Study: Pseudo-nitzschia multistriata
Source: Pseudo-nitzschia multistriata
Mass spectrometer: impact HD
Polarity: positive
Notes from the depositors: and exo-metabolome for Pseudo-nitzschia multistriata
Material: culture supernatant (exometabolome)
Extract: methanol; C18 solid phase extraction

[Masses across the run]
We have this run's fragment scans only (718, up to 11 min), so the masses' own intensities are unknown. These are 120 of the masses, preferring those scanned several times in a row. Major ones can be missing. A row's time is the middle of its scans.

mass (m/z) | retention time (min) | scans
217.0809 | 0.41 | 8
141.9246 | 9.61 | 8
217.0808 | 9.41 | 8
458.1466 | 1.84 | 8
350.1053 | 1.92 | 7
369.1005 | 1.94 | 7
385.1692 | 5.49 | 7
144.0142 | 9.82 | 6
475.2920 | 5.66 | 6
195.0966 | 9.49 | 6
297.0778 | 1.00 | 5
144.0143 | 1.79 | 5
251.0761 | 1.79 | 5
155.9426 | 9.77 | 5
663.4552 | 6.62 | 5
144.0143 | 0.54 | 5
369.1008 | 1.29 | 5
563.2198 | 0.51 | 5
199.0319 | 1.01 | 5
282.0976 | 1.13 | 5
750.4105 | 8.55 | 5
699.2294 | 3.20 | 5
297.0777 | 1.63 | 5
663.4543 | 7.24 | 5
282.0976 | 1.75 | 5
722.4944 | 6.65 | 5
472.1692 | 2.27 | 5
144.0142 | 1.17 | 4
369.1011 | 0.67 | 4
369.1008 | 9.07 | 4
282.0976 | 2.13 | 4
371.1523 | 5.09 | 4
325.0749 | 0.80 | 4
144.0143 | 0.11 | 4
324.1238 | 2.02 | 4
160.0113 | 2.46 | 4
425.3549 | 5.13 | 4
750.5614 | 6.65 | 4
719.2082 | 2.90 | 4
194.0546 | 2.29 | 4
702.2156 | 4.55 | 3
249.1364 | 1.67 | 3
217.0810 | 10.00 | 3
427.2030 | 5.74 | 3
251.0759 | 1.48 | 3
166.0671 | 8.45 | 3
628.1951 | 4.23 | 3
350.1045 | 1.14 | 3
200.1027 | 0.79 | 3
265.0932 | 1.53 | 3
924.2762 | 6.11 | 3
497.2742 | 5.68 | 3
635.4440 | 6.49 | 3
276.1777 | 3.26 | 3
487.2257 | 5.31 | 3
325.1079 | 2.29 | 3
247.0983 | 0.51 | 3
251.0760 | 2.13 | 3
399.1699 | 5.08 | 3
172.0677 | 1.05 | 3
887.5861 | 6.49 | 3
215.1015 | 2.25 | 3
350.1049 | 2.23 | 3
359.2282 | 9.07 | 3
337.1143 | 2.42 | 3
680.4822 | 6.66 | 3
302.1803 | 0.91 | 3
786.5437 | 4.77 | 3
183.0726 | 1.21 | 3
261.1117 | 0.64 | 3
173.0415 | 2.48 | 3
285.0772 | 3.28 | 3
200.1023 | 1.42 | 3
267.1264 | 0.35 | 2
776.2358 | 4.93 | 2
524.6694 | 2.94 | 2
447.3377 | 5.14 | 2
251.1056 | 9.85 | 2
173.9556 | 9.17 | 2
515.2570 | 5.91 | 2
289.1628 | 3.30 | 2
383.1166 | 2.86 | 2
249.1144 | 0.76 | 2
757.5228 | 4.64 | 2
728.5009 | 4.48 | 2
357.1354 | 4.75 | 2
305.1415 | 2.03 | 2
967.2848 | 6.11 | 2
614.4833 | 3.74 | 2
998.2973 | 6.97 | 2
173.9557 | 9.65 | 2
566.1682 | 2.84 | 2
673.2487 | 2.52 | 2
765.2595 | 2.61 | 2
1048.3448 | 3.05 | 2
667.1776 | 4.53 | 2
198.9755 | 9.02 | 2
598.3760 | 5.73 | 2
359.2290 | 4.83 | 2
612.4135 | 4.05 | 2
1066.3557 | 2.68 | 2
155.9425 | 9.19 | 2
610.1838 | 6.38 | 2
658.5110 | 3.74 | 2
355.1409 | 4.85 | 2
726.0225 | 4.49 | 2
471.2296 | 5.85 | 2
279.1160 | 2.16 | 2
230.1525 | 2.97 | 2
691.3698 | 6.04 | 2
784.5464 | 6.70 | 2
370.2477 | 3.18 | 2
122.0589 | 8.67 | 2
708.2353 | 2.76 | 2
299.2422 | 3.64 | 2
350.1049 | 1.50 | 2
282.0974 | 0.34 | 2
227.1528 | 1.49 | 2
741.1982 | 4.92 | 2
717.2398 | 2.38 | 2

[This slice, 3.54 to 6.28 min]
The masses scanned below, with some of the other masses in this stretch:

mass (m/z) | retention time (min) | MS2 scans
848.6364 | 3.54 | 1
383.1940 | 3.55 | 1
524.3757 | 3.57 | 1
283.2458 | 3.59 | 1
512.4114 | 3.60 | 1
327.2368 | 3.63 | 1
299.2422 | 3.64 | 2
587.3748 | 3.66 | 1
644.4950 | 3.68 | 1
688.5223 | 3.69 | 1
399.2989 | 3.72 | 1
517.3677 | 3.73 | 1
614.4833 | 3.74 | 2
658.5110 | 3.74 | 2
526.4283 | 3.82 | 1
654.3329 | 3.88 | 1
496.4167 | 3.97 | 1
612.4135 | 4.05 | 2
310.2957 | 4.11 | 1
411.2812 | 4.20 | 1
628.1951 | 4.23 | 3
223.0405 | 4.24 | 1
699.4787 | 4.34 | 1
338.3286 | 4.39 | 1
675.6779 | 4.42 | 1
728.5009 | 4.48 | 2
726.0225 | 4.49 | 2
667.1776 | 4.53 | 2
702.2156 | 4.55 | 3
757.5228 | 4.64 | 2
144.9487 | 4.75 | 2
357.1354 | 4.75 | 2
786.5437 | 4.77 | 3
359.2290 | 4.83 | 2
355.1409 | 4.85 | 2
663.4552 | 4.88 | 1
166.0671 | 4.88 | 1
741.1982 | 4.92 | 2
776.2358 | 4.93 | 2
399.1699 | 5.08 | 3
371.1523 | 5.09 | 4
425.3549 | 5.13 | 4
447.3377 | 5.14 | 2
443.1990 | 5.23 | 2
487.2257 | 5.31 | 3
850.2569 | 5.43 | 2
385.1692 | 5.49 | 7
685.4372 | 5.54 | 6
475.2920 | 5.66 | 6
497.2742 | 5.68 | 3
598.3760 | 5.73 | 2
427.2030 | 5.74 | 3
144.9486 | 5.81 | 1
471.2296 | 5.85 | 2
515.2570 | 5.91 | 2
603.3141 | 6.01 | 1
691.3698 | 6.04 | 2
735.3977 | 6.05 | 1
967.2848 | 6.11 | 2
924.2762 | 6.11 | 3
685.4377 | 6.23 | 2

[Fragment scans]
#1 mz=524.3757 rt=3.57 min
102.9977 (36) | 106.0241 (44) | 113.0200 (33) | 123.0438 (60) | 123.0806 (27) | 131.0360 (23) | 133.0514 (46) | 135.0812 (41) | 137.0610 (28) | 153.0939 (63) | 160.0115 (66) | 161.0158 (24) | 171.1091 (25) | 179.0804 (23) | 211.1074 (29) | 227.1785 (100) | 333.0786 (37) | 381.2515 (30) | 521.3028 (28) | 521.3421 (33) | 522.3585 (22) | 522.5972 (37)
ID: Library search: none. Formula: undetermined. Fragments with one fitting formula: 123.0806 C8H11O+, 123.0438 C7H7O2+.

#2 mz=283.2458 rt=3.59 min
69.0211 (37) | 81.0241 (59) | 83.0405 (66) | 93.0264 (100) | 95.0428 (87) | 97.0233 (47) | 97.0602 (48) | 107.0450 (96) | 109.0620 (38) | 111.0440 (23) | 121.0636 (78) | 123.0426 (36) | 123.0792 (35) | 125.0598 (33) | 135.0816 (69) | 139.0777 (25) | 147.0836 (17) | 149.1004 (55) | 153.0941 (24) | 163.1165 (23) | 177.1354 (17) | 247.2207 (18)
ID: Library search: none. Formula: undetermined.

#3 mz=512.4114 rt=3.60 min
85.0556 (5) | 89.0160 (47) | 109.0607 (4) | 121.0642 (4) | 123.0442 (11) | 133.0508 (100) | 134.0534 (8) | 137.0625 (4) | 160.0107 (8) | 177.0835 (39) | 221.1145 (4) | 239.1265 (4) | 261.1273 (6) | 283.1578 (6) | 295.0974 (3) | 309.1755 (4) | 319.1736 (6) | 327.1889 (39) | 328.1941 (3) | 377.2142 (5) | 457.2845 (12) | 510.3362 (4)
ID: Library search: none. Formula: undetermined. Fragments with one fitting formula: 133.0508 C6H5N4+, 123.0442 C7H7O2+.

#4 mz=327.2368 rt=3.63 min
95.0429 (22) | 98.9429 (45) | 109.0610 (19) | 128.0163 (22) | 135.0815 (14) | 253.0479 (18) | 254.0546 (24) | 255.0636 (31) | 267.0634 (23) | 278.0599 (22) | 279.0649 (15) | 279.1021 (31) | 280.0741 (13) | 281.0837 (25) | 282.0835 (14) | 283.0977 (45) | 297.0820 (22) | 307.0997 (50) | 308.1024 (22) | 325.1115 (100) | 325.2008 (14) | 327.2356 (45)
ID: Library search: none. Formula: undetermined.

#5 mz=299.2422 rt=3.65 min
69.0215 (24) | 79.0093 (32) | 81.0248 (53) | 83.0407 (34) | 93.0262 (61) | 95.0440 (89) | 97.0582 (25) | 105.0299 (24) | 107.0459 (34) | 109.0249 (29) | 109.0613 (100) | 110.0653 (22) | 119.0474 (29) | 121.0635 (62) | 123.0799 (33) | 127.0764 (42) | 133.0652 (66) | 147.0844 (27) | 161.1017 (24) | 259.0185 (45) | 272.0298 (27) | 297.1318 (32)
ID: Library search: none. Formula: undetermined.

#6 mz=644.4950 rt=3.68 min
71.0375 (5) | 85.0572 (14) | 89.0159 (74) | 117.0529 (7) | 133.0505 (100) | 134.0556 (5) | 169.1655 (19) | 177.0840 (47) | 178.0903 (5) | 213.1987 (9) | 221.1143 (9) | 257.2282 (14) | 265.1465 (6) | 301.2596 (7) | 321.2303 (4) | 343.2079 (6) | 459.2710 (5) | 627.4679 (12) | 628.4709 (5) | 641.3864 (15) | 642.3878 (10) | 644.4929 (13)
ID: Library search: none. Formula: undetermined. Mass differences fit NH3 to 627.4679. Fragments with one fitting formula: 133.0505 C6H5N4+.

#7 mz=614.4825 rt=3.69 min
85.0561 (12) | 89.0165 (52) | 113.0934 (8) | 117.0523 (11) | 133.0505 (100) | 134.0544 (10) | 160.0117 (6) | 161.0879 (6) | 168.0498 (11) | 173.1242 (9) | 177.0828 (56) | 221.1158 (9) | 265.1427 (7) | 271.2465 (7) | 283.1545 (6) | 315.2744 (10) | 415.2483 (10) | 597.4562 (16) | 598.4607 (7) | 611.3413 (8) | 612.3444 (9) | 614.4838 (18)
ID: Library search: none. Formula: undetermined. Mass differences fit NH3 to 597.4562. Fragments with one fitting formula: 133.0505 C6H5N4+.

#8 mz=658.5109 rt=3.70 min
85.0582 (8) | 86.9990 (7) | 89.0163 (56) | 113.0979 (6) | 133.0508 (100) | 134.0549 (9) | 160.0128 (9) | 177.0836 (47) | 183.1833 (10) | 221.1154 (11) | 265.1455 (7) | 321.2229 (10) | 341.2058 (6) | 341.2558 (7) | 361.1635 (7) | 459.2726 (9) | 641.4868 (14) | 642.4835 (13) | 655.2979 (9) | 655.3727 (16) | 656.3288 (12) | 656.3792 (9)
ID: Tentative composition C33H72NO11+. The call may need more than this one scan.

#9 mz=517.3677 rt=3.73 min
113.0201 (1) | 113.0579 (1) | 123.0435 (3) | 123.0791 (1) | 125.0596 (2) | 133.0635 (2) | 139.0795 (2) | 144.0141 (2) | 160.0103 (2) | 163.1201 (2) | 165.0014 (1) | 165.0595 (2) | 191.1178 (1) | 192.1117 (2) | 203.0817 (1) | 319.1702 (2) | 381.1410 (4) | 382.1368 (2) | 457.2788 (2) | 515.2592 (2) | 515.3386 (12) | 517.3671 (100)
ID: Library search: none. Formula: undetermined. Fragments with one fitting formula: 125.0596 C7H9O2+.

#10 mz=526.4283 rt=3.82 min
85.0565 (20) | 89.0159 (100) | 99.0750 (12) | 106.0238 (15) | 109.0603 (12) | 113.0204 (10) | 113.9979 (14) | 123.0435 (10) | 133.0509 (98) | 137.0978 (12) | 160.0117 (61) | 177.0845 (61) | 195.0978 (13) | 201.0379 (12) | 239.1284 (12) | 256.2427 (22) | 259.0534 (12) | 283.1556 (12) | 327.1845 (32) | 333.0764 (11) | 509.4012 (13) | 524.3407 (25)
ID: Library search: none. Formula: undetermined. Mass differences fit NH3 to 509.4012. Fragments with one fitting formula: 133.0509 C6H5N4+.

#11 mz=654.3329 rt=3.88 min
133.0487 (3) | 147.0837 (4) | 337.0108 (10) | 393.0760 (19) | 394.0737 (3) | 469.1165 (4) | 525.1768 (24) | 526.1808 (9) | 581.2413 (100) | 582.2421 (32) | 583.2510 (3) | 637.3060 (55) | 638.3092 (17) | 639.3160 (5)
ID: Tentative composition C33H54NO8P2+. The call may need more than this one scan. Estimated probability 0.69.
Peak assignments: 581.2413 C29H43O8P2+ | 637.3060 C33H51O8P2+
Ranked candidates for C33H50O8P2 [M+NH4]+: CC(C)(C)c1ccc(OP2(=O)OCC3(CO2)COP(=O)(Oc2ccc(C(C)(C)C)cc2C(C)(C)C)OC3)c(C(C)(C)C)c1, p=34% | not listed, p=66%

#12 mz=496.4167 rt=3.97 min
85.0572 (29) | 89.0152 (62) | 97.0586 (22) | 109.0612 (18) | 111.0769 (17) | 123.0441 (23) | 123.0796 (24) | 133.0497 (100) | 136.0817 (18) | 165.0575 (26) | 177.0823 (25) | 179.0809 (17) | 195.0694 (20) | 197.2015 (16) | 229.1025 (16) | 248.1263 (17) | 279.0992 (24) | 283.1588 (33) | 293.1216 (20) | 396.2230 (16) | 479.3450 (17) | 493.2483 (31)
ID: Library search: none. Formula: undetermined. Fragments with one fitting formula: 133.0497 C5H9O4+, 123.0441 C7H7O2+.

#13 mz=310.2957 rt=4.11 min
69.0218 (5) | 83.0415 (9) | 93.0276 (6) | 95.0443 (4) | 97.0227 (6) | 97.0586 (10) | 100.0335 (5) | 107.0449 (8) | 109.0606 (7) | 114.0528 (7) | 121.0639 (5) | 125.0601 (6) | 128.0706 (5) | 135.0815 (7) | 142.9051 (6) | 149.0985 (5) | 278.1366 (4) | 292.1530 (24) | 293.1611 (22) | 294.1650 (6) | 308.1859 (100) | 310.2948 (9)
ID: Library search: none. Formula: undetermined.

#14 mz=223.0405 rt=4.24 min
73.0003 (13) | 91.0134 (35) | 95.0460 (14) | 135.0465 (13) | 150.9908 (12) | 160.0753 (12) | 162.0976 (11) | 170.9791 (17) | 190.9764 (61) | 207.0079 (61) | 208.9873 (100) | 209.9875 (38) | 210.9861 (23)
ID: Likely iron adduct ion: FeC7H18NOCl+. Estimated probability 0.59.

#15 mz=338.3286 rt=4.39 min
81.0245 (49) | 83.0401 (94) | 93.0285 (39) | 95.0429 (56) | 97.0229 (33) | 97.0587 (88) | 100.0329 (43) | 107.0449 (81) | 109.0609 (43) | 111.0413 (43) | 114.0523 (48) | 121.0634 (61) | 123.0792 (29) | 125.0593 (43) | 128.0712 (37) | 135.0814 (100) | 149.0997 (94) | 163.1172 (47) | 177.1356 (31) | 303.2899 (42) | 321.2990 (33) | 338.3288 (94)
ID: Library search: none. Formula: undetermined. Mass differences fit H2O + NH3 to 303.2899. Fragments with one fitting formula: 125.0593 C7H9O2+.

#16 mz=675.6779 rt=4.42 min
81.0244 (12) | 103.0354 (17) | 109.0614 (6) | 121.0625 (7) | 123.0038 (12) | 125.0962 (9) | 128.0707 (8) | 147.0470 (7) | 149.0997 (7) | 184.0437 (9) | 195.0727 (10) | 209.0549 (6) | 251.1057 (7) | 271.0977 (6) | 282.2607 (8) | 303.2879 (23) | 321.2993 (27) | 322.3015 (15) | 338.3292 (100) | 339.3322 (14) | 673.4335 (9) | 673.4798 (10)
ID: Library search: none. Formula: undetermined. Fragments with one fitting formula: 128.0707 C6H10NO2+, 125.0962 C8H13O+.

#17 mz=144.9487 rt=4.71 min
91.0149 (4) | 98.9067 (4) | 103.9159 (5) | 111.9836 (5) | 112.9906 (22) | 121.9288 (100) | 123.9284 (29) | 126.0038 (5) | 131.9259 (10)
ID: Likely inorganic or metal-containing ion. Estimated probability 0.80.

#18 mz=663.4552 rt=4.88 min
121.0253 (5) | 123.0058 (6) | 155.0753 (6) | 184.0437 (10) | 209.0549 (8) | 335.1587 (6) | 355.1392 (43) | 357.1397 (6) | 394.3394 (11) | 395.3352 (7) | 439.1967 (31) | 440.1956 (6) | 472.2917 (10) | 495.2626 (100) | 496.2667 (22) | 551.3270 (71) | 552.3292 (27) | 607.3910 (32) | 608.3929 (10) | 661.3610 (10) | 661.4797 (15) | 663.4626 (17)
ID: The ion is C42H64O4P+.

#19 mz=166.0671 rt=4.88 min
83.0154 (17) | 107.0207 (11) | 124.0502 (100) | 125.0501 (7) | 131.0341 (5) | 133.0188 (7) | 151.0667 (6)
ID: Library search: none. Formula: undetermined.

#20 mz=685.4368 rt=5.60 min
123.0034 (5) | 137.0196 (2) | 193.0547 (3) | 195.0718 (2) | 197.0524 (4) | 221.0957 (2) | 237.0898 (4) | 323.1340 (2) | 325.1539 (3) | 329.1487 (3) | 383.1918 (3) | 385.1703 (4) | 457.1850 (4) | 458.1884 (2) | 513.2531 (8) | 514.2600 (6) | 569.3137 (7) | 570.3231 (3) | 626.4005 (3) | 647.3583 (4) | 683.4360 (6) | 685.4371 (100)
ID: The ion is C42H63NaO4P+. This ion alone may not settle the call.

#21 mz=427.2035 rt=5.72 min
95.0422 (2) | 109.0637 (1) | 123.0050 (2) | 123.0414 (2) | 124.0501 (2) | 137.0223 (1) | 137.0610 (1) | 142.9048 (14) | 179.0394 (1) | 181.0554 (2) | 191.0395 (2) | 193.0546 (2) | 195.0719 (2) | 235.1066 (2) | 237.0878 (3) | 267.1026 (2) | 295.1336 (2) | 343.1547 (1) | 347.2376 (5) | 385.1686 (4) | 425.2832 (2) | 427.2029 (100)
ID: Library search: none. Formula: undetermined. Mass differences fit HPO3 to 347.2376. Fragments with one fitting formula: 124.0501 C5H6N3O+.

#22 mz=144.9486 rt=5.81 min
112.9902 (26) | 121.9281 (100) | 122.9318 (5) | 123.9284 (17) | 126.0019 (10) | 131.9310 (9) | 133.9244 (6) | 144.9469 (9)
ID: Likely inorganic or metal-containing ion. Estimated probability 0.80.

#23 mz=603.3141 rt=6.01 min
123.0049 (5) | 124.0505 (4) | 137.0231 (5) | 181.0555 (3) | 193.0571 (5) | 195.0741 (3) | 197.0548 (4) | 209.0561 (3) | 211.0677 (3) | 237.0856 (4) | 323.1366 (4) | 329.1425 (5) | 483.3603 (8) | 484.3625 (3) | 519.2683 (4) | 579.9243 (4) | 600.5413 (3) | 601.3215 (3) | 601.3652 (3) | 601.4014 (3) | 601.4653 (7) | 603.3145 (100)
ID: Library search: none. Formula: undetermined. Fragments with one fitting formula: 124.0505 C5H6N3O+.

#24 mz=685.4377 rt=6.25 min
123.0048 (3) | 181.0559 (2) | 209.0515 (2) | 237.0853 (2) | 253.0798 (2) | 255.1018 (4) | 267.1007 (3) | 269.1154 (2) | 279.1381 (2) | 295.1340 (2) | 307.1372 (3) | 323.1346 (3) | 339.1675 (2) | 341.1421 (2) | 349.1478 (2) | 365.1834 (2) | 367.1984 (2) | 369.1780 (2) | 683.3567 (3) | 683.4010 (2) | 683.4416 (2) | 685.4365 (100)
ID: The ion is C42H63NaO4P+. This ion alone may not settle the call.

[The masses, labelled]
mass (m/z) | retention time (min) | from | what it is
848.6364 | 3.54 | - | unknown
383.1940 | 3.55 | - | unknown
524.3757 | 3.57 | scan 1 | unknown
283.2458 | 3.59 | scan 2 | unknown
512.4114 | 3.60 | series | likely a PEG-type polymer or detergent, in a series with steps of C2H4O
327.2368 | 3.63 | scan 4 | unknown
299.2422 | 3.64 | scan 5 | unknown
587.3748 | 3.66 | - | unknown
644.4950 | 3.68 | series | likely a PEG-type polymer or detergent, in a series with steps of C2H4O
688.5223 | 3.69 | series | likely a PEG-type polymer or detergent, in a series with steps of C2H4O
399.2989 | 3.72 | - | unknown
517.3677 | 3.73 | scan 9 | unknown
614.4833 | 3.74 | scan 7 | unknown
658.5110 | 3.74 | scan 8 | tentatively C33H72NO11+
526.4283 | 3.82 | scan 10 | unknown
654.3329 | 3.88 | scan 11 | tentatively C33H54NO8P2+
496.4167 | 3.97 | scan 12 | unknown
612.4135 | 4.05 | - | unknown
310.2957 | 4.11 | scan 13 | unknown
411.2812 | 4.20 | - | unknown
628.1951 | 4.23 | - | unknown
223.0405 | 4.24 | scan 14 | probably an iron adduct ion
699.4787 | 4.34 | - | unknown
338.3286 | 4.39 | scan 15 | unknown
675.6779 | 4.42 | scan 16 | unknown
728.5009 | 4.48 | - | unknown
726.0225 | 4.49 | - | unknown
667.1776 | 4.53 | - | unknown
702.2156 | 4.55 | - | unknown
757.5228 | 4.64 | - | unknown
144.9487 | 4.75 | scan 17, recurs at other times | probably an inorganic or metal-containing ion (perhaps background, or a peak's tail)
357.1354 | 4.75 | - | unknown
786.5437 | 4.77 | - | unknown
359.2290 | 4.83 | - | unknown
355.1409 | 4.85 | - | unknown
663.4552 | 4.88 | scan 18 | probably C42H64O4P+
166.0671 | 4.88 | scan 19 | unknown
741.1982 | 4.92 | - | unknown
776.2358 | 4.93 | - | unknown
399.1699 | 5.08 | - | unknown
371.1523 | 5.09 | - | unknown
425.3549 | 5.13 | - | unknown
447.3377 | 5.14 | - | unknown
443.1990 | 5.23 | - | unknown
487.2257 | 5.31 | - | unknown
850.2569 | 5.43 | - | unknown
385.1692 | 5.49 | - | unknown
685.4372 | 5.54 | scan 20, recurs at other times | probably C42H63NaO4P+ (perhaps background, or a peak's tail)
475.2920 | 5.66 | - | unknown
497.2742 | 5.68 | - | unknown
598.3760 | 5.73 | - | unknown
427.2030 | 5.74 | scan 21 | unknown
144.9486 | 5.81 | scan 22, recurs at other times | probably an inorganic or metal-containing ion (perhaps background, or a peak's tail)
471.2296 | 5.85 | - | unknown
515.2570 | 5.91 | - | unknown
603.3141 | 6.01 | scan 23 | unknown
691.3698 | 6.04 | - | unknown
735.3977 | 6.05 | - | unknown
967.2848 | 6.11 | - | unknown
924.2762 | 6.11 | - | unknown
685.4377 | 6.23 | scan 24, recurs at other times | probably C42H63NaO4P+ (perhaps background, or a peak's tail)